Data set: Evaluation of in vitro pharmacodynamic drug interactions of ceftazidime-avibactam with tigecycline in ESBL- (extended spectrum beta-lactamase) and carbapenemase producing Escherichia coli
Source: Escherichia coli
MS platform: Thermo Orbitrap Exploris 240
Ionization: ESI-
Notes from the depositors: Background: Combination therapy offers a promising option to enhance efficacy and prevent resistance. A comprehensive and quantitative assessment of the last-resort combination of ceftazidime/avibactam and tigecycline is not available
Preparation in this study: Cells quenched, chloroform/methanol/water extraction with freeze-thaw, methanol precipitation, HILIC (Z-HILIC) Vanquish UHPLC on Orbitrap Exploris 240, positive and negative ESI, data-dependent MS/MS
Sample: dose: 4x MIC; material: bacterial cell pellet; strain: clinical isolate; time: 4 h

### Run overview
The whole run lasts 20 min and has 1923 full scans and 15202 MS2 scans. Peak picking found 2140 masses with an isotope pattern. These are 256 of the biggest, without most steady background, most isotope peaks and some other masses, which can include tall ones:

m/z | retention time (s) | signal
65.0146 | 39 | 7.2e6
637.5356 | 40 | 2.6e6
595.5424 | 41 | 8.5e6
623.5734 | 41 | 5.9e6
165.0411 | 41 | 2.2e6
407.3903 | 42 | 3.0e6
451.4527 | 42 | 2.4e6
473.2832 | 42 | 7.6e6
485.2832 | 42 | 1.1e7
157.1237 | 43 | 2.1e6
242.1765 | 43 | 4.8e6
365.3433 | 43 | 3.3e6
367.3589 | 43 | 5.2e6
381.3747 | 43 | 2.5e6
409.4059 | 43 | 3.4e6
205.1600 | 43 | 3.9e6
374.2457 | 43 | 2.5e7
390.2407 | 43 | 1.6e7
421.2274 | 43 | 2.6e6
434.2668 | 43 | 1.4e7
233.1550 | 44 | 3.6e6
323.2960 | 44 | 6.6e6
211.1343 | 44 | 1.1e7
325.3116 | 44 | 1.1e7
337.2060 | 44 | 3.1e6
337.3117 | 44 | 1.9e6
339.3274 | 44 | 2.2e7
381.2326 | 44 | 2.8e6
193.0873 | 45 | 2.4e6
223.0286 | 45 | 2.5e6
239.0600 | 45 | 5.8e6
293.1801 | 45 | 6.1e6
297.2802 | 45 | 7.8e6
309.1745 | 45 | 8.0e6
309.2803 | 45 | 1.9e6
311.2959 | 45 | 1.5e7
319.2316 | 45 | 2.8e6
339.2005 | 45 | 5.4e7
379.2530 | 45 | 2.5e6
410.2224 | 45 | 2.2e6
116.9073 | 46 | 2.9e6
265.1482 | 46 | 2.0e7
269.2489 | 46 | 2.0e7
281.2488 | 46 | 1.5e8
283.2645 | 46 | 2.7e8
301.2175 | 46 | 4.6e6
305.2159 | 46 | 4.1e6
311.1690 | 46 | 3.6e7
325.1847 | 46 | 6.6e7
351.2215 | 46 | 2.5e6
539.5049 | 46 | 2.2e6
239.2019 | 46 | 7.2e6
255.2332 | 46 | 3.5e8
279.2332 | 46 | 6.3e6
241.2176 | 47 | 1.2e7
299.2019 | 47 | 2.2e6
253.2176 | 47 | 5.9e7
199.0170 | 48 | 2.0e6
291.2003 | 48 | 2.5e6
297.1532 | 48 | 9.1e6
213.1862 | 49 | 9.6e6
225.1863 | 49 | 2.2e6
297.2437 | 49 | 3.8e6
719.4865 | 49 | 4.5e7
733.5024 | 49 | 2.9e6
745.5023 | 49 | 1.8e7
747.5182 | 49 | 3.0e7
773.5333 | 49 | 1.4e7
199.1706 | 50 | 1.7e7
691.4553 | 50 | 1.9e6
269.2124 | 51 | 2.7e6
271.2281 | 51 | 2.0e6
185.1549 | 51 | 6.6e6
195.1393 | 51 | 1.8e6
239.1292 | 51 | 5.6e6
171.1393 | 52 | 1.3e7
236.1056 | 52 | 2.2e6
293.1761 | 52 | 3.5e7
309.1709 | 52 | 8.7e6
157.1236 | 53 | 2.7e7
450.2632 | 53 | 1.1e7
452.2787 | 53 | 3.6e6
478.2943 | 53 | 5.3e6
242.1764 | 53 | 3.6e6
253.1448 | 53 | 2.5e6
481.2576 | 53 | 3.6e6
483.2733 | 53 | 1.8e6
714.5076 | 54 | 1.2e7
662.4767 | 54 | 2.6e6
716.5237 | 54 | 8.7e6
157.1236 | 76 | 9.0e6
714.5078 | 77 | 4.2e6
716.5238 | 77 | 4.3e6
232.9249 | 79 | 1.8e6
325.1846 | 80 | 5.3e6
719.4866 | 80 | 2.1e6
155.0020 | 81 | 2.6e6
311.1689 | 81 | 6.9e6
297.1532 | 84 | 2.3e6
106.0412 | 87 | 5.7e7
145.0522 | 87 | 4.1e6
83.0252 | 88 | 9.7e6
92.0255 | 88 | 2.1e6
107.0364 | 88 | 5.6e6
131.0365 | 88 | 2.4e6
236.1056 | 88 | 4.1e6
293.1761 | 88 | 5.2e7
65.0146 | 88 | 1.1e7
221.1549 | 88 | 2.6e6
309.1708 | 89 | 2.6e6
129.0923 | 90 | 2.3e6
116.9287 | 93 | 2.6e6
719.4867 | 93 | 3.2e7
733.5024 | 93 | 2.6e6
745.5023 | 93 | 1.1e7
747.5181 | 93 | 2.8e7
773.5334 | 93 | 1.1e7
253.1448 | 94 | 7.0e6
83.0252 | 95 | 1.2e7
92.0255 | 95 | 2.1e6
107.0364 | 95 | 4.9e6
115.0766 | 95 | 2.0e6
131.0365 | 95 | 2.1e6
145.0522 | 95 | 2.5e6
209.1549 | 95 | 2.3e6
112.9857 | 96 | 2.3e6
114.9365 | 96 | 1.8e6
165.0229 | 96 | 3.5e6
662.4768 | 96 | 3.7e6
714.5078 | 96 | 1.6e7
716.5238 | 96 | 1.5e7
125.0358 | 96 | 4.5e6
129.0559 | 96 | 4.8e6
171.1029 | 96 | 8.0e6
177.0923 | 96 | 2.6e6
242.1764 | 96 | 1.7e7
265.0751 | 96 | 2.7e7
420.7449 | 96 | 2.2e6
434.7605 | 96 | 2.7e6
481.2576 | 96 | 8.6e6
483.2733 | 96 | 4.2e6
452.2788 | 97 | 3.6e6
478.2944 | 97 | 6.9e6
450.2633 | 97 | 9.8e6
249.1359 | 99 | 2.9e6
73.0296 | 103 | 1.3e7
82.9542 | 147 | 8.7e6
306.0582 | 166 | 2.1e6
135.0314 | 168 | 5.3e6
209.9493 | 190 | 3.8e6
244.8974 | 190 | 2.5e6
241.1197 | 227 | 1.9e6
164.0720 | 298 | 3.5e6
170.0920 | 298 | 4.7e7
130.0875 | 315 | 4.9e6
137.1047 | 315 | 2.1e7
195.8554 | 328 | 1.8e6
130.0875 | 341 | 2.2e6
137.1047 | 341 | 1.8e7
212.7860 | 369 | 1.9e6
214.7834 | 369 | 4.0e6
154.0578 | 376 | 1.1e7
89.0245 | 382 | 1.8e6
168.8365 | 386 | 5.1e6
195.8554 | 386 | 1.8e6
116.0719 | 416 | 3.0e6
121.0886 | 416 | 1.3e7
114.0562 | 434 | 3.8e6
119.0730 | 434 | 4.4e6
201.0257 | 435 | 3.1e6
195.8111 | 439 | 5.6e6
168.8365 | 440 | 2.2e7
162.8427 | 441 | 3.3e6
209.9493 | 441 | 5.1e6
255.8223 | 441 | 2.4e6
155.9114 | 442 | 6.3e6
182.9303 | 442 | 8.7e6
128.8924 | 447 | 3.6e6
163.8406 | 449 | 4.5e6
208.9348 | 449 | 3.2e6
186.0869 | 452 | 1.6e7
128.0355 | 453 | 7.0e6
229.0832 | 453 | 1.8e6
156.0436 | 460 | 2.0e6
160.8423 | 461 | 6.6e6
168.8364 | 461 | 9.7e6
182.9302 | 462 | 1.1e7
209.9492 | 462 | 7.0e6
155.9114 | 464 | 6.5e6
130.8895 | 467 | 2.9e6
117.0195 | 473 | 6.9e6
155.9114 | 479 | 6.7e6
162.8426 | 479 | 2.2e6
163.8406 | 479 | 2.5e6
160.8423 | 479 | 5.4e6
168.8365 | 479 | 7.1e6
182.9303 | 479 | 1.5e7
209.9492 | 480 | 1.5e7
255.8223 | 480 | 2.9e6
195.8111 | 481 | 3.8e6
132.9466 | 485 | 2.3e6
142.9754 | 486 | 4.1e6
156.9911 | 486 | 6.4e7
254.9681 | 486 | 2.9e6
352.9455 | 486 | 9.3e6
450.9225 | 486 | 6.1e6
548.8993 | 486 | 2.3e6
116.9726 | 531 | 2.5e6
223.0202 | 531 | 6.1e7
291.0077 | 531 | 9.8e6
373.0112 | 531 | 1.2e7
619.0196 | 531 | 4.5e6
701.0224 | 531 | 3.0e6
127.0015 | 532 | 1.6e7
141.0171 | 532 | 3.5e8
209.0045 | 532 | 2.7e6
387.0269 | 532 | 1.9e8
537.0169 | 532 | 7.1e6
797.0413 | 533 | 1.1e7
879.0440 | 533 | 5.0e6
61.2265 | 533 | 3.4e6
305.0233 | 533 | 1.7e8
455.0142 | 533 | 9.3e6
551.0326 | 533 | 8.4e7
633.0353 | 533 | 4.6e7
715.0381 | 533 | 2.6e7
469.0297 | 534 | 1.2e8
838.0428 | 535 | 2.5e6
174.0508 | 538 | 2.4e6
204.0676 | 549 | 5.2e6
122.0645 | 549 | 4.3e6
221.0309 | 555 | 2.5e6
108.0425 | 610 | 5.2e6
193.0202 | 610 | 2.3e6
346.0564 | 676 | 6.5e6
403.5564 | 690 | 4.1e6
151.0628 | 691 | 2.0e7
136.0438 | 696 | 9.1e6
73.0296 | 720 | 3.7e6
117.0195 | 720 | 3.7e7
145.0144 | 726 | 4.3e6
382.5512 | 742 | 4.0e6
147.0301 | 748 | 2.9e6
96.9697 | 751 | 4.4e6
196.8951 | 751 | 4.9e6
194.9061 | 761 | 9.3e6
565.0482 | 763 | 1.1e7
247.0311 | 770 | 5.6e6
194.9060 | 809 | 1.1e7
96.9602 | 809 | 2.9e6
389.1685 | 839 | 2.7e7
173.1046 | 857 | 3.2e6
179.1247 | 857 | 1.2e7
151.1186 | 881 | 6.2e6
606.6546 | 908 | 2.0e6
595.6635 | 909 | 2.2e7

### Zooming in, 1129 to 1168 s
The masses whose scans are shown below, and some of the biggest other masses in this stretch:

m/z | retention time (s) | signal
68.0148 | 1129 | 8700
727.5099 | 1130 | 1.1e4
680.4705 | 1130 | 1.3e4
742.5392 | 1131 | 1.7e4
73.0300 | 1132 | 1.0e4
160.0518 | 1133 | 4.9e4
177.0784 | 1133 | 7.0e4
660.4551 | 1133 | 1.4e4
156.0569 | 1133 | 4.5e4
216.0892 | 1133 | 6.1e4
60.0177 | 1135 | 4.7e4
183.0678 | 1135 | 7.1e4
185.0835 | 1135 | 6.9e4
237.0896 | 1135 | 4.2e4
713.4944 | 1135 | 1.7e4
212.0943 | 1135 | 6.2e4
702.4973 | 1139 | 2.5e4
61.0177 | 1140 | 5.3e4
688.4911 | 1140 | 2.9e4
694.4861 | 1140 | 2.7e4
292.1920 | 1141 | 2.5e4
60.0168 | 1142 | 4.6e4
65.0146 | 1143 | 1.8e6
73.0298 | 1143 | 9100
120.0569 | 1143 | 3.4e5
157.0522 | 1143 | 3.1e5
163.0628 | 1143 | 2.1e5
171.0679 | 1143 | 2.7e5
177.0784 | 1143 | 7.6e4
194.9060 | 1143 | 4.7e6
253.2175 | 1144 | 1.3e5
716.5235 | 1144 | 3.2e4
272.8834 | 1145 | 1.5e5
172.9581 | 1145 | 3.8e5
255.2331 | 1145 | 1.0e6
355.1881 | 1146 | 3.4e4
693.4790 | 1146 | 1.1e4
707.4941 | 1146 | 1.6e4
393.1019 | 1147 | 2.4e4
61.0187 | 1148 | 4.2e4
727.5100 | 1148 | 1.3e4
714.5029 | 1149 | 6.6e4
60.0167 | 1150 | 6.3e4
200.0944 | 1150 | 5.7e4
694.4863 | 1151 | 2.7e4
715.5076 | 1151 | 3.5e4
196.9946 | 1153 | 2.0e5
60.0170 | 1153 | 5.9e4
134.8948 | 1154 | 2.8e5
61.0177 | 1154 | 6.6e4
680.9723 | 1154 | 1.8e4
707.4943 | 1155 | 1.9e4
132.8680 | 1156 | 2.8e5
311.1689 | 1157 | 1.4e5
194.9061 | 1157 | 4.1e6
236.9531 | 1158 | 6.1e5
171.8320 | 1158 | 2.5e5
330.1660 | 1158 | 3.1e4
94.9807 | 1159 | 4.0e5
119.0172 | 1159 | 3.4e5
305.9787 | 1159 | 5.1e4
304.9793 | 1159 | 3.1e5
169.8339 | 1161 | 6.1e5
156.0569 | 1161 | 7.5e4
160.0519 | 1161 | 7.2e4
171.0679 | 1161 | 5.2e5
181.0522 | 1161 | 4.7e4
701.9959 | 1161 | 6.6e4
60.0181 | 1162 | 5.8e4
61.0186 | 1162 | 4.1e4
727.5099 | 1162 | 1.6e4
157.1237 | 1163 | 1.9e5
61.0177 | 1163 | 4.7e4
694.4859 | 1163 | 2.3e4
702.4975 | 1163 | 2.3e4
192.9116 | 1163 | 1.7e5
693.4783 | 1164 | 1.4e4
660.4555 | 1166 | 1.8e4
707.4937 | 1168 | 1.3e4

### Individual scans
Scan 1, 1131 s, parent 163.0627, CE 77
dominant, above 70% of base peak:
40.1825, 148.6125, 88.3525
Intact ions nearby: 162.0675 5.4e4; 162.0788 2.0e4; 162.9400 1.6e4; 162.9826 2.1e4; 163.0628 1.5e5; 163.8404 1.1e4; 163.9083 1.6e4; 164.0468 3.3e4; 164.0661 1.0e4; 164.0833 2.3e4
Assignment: Ion formula probably C7H7N4O-. This scan alone may not settle the call. Much of the strong signal is not assigned to this ion.

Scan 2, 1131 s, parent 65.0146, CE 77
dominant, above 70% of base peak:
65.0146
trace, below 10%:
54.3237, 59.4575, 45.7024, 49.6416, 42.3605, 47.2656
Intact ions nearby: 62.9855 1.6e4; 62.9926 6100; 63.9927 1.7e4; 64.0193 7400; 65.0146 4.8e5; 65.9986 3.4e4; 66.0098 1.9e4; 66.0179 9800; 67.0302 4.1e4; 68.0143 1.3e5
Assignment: The ion is C3HN2-. This scan alone may not settle the call.

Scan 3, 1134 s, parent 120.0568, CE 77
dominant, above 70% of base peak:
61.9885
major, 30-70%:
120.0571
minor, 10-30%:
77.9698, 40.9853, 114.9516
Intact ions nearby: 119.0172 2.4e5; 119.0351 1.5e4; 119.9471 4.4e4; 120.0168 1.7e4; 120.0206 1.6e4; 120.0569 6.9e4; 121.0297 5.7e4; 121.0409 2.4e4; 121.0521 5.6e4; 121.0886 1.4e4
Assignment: The ion is C6H6N3-. This scan alone may not settle the call. Much of the strong signal is not assigned to this ion. The spectrum may be mixed.

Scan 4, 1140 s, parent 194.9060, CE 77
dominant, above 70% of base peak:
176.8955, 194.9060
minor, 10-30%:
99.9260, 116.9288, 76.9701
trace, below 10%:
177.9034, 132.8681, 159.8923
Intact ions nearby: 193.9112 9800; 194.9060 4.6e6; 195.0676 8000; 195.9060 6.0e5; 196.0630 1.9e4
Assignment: Reads as inorganic or metal-containing ion. Confidence 0.80.

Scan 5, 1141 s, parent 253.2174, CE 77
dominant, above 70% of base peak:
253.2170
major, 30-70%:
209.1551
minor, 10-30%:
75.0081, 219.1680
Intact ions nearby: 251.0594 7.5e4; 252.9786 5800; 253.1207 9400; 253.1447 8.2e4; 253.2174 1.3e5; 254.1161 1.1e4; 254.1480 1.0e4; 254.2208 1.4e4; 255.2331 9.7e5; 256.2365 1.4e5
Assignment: Tentatively the lipid FA 16:1 (C16H30O2, [M-H]-).

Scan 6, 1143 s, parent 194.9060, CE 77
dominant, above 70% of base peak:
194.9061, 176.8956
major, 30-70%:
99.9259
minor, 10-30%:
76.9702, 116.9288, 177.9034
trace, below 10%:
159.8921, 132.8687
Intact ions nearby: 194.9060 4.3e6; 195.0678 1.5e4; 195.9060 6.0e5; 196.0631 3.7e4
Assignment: Reads as inorganic or metal-containing ion. Confidence 0.80.

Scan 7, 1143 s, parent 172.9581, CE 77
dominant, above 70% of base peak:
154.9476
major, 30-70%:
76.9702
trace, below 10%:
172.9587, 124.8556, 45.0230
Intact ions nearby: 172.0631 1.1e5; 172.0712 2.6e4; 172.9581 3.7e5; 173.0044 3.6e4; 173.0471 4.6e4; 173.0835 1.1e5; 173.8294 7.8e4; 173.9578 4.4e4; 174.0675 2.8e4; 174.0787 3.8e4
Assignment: Ion formula probably C2H5O5S2-. This scan alone may not settle the call. Confidence 0.84.
Peaks:
- 76.9702 CHO2S-
- 154.9476 C2H3O4S2-
- 172.9587 C2H5O5S2- (precursor)

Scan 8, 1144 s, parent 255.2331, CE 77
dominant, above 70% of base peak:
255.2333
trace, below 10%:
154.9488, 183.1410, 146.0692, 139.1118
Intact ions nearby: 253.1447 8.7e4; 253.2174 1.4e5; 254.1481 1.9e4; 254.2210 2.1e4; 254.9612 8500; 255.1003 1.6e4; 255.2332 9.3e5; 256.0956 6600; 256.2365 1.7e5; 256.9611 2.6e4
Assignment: Ion formula probably C16H31O2-.

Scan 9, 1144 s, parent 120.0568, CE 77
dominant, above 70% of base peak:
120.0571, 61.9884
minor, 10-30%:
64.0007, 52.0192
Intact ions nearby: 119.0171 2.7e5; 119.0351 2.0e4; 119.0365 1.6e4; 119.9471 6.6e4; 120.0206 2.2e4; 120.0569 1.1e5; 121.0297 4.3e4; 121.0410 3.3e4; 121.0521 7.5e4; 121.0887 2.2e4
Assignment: The ion is C6H6N3-. This scan alone may not settle the call.

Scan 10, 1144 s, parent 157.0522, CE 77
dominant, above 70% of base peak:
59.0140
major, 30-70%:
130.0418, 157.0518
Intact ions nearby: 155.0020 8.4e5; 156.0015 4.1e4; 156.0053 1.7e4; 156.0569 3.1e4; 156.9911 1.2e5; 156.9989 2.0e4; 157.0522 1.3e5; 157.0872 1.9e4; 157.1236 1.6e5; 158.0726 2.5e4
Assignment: The ion is C8H5N4-. This scan alone may not settle the call. The spectrum may be mixed.

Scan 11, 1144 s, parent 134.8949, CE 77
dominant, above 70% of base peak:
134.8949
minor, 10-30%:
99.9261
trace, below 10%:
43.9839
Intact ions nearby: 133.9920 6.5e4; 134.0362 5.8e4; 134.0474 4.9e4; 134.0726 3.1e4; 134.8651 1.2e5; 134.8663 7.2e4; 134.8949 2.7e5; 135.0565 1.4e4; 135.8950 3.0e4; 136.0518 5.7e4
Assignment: Reads as inorganic or metal-containing ion. This scan alone may not settle the call. Confidence 0.78.

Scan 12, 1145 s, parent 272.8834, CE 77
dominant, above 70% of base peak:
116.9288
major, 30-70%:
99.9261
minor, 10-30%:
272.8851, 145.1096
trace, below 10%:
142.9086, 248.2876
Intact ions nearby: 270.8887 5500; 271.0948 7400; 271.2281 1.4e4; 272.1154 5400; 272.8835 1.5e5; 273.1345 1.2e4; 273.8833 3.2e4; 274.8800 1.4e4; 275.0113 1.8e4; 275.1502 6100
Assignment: Reads as inorganic or metal-containing ion. Confidence 0.65.

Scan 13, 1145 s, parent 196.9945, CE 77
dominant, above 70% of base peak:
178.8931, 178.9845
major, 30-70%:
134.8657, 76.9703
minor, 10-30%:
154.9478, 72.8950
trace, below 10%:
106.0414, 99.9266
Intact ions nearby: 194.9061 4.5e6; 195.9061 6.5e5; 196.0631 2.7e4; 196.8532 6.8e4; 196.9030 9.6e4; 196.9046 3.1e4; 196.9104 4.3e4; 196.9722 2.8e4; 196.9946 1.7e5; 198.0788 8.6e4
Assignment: Reads as inorganic or metal-containing ion. Confidence 0.80. The spectrum may be mixed.

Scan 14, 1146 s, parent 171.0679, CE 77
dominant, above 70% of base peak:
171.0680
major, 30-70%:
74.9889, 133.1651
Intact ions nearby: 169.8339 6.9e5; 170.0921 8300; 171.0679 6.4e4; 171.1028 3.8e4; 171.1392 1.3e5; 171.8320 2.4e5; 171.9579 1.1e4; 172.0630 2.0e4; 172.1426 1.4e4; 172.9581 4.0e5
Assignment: Ion formula probably C9H7N4-. This scan alone may not settle the call. The spectrum may be mixed.

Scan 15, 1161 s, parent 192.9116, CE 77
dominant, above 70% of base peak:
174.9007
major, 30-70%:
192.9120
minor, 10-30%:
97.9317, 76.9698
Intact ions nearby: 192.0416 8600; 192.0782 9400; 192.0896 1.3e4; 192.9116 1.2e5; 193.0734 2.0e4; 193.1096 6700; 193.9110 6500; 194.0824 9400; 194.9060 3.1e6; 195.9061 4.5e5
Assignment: Reads as inorganic or metal-containing ion. This scan alone may not settle the call. Confidence 0.78.

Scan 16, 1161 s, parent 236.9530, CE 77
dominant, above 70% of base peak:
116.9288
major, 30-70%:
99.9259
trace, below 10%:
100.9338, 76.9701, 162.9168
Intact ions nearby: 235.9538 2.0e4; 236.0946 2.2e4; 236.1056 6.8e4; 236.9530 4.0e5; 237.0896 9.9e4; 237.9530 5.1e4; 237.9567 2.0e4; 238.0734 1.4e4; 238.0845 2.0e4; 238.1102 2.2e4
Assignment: Reads as inorganic or metal-containing ion. This scan alone may not settle the call. Confidence 0.78.

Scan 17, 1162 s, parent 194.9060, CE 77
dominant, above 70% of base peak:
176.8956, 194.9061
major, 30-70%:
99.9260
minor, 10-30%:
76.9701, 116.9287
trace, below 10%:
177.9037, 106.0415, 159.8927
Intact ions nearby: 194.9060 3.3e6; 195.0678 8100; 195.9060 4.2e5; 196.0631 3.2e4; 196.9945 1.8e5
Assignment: Reads as inorganic or metal-containing ion. Confidence 0.80.

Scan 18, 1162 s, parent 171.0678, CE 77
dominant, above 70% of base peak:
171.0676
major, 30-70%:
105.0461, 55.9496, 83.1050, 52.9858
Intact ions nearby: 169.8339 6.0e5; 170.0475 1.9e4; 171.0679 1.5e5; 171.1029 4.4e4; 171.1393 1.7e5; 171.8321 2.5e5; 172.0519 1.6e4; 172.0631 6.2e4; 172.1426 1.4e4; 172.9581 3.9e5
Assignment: The ion is C9H7N4-. This scan alone may not settle the call. The spectrum may be mixed.

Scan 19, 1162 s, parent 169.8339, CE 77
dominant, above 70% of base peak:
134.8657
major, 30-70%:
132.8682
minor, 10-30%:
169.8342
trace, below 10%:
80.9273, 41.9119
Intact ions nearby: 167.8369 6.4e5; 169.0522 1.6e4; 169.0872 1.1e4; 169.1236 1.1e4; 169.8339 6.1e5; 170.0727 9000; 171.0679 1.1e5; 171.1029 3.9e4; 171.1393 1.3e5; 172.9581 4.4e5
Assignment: Reads as inorganic or metal-containing ion. This scan alone may not settle the call. Confidence 0.78.

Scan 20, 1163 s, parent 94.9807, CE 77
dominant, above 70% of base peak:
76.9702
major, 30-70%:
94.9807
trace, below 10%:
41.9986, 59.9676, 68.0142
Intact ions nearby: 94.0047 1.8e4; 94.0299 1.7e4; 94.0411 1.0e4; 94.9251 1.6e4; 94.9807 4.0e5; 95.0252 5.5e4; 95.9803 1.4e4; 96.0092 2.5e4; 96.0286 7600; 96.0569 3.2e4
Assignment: CH3O3S-; most likely CH4O3S as [M-H]-. No structure assigned. This scan alone may not settle the call. Confidence 0.71.
Peaks:
- 76.9702 CHO2S-
- 94.9807 CH3O3S- (precursor)
Candidates for CH4O3S [M-H]-, with the chance of each:
- Methanesulfonic acid, CS(=O)(=O)O: 29%
- C=S(=O)(O)O: 5%
- hydroxymethanesulfinic acid, O=S(O)CO: 3%
- not listed: 63%

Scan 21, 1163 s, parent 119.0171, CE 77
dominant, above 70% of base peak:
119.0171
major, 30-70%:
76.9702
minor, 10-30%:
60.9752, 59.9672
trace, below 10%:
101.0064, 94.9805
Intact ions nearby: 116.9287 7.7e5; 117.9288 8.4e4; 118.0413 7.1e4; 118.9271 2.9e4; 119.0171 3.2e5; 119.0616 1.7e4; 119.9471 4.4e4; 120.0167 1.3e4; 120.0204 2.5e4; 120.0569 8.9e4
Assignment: Ion formula probably C4H7O2S-. Confidence 0.51.
Peaks:
- 60.9752 CHOS-
- 76.9702 CHO2S-
- 101.0064 C4H5OS-
- 119.0171 C4H7O2S- (precursor)

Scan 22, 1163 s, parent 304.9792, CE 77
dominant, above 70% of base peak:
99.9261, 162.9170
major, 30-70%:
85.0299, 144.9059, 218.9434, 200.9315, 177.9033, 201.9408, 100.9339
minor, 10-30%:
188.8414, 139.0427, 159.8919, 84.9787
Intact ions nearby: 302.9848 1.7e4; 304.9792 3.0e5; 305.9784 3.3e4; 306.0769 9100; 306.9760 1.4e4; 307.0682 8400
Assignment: Reads as inorganic or metal-containing ion. Confidence 0.80.

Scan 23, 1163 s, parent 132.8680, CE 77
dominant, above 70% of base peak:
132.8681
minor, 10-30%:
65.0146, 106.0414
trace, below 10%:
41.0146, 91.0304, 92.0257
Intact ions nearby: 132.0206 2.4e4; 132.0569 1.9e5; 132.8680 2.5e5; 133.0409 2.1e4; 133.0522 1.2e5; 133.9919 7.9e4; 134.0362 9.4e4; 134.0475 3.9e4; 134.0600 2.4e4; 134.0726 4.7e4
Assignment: No confident formula. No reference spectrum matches.

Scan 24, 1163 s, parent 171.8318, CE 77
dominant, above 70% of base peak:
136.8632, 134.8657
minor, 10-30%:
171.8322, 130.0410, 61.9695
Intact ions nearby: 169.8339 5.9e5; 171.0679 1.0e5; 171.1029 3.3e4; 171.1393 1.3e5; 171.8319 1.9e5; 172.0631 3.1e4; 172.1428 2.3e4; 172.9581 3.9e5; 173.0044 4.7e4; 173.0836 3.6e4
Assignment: Reads as inorganic or metal-containing ion. This scan alone may not settle the call. Confidence 0.78.

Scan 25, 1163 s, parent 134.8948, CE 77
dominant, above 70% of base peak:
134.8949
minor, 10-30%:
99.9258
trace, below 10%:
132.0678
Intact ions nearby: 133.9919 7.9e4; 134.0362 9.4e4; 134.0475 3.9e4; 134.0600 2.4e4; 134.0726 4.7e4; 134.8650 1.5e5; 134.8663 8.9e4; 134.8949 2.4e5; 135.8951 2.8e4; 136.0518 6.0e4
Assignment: Reads as inorganic or metal-containing ion. This scan alone may not settle the call. Confidence 0.78. The spectrum may be mixed.

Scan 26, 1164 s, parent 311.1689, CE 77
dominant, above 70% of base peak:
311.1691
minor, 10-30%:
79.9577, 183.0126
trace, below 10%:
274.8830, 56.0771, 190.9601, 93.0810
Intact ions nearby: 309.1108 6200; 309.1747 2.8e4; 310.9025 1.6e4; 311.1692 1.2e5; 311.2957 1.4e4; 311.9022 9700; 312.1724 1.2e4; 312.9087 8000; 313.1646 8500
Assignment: Ion formula probably C17H27O3S-. Confidence 0.63.
Peaks:
- 183.0126 C8H7O3S-
- 311.1691 C17H27O3S- (precursor)
Candidates for C17H28O3S [M-H]-, with the chance of each:
- C11-LAS, CCCCCCC(CCCC)c1ccc(S(=O)(=O)O)cc1: 17%
- 4-undecan-3-ylbenzenesulfonic acid, CCCCCCCCC(CC)c1ccc(S(=O)(=O)O)cc1: 4%
- not listed: 79%

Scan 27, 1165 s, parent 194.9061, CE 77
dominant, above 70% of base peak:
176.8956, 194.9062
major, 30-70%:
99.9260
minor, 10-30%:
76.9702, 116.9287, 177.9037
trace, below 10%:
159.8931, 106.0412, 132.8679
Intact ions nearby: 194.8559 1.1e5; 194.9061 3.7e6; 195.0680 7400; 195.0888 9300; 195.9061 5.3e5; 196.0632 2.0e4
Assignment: Reads as inorganic or metal-containing ion. Confidence 0.80.

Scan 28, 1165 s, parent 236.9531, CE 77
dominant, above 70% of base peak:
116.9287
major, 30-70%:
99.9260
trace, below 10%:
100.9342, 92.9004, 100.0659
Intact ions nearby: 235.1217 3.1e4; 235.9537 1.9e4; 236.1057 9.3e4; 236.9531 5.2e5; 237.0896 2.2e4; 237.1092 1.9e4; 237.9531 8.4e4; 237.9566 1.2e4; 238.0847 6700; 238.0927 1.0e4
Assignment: Reads as inorganic or metal-containing ion. This scan alone may not settle the call. Confidence 0.78.

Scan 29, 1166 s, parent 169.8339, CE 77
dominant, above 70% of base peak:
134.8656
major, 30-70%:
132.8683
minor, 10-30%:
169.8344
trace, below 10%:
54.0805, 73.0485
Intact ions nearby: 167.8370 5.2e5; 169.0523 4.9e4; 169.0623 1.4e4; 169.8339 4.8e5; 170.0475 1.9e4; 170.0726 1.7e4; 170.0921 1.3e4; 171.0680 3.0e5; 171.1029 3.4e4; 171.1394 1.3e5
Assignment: Reads as inorganic or metal-containing ion. This scan alone may not settle the call. Confidence 0.78.

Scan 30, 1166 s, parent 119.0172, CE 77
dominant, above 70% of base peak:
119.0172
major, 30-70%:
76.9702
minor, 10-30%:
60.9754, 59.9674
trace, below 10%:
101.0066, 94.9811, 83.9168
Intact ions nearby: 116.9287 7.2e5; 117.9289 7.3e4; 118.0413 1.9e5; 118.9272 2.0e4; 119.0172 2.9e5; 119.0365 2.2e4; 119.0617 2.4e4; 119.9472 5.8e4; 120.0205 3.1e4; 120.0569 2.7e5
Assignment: Ion formula probably C4H7O2S-. Confidence 0.51. Likely class: Sulfonyls.
Peaks:
- 60.9754 CHOS-
- 76.9702 CHO2S-
- 101.0066 C4H5OS-
- 119.0172 C4H7O2S- (precursor)

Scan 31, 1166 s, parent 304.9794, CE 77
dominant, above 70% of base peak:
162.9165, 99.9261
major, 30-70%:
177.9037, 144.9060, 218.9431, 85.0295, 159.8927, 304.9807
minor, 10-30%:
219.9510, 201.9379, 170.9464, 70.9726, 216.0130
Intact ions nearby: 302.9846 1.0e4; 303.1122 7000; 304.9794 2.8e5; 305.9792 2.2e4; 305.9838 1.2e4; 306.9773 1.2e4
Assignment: Reads as inorganic or metal-containing ion. Confidence 0.80.

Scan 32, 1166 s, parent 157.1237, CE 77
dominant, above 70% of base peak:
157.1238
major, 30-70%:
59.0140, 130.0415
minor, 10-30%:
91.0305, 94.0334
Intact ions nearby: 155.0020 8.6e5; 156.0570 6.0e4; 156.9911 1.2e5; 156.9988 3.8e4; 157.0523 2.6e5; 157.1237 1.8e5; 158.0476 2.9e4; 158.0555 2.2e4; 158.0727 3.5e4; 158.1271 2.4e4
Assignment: C9H17O2-; most likely C9H18O2 as [M-H]-. No structure assigned. The spectrum may be mixed.

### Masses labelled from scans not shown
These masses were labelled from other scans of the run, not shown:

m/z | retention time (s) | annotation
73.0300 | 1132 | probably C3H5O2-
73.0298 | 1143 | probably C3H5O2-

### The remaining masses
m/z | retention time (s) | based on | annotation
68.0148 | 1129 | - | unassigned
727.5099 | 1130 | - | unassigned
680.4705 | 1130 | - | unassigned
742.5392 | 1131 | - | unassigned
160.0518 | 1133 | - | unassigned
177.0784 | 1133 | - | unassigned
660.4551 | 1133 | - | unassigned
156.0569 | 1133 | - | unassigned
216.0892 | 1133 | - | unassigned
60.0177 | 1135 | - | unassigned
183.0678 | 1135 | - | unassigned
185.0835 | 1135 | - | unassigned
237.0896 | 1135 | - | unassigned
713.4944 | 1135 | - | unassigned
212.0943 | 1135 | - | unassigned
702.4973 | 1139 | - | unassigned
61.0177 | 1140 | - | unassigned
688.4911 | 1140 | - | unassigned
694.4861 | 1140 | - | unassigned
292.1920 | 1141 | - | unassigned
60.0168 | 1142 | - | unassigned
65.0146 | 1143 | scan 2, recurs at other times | probably C3HN2- (perhaps background, or a peak's tail)
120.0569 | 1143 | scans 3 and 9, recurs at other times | probably C6H6N3- (the spectrum may be mixed) (perhaps background, or a peak's tail)
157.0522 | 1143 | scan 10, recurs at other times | probably C8H5N4- (the spectrum may be mixed) (perhaps background, or a peak's tail)
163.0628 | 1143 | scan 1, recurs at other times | tentatively C7H7N4O- (the spectrum may be mixed) (perhaps background, or a peak's tail)
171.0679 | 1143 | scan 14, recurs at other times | tentatively C9H7N4- (the spectrum may be mixed) (perhaps background, or a peak's tail)
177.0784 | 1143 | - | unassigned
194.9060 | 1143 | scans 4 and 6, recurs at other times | probably an inorganic or metal-containing ion (perhaps background, or a peak's tail)
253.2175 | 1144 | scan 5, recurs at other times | tentatively FA 16:1, C16H30O2 [M-H]- (perhaps background, or a peak's tail)
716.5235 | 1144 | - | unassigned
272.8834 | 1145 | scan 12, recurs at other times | probably an inorganic or metal-containing ion (perhaps background, or a peak's tail)
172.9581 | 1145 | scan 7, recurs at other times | tentatively C2H5O5S2- (perhaps background, or a peak's tail)
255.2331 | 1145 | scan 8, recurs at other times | tentatively C16H31O2- (perhaps background, or a peak's tail)
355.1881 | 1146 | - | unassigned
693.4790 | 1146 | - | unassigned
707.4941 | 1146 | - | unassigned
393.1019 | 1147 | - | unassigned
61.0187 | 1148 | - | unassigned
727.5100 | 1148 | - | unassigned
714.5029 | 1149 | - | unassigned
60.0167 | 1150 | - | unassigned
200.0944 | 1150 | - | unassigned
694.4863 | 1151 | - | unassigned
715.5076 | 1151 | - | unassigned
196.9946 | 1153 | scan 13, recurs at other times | probably an inorganic or metal-containing ion (perhaps background, or a peak's tail)
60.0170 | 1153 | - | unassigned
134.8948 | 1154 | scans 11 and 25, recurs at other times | probably an inorganic or metal-containing ion (perhaps background, or a peak's tail)
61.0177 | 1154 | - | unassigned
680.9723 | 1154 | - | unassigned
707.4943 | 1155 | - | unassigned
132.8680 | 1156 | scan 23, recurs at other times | unassigned (perhaps background, or a peak's tail)
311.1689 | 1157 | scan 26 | tentatively C17H27O3S-
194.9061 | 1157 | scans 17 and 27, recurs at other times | probably an inorganic or metal-containing ion (perhaps background, or a peak's tail)
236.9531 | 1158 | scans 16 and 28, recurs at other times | probably an inorganic or metal-containing ion (perhaps background, or a peak's tail)
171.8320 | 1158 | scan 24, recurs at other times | probably an inorganic or metal-containing ion (perhaps background, or a peak's tail)
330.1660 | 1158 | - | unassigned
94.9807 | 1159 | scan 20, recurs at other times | probably CH4O3S [M-H]- (perhaps background, or a peak's tail)
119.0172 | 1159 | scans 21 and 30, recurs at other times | tentatively C4H7O2S- (perhaps background, or a peak's tail)
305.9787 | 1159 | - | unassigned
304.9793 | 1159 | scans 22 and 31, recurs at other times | probably an inorganic or metal-containing ion (perhaps background, or a peak's tail)
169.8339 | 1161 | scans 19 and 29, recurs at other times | probably an inorganic or metal-containing ion (perhaps background, or a peak's tail)
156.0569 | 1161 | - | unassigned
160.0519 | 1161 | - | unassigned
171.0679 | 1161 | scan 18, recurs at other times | probably C9H7N4- (the spectrum may be mixed) (perhaps background, or a peak's tail)
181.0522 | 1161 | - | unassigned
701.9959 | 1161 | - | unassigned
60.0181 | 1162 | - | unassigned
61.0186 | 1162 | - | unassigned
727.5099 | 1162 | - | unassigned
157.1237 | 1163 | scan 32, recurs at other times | probably C9H18O2 [M-H]- (the spectrum may be mixed) (perhaps background, or a peak's tail)
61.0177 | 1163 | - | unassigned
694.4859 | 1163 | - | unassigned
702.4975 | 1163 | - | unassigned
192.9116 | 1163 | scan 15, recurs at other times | probably an inorganic or metal-containing ion (perhaps background, or a peak's tail)
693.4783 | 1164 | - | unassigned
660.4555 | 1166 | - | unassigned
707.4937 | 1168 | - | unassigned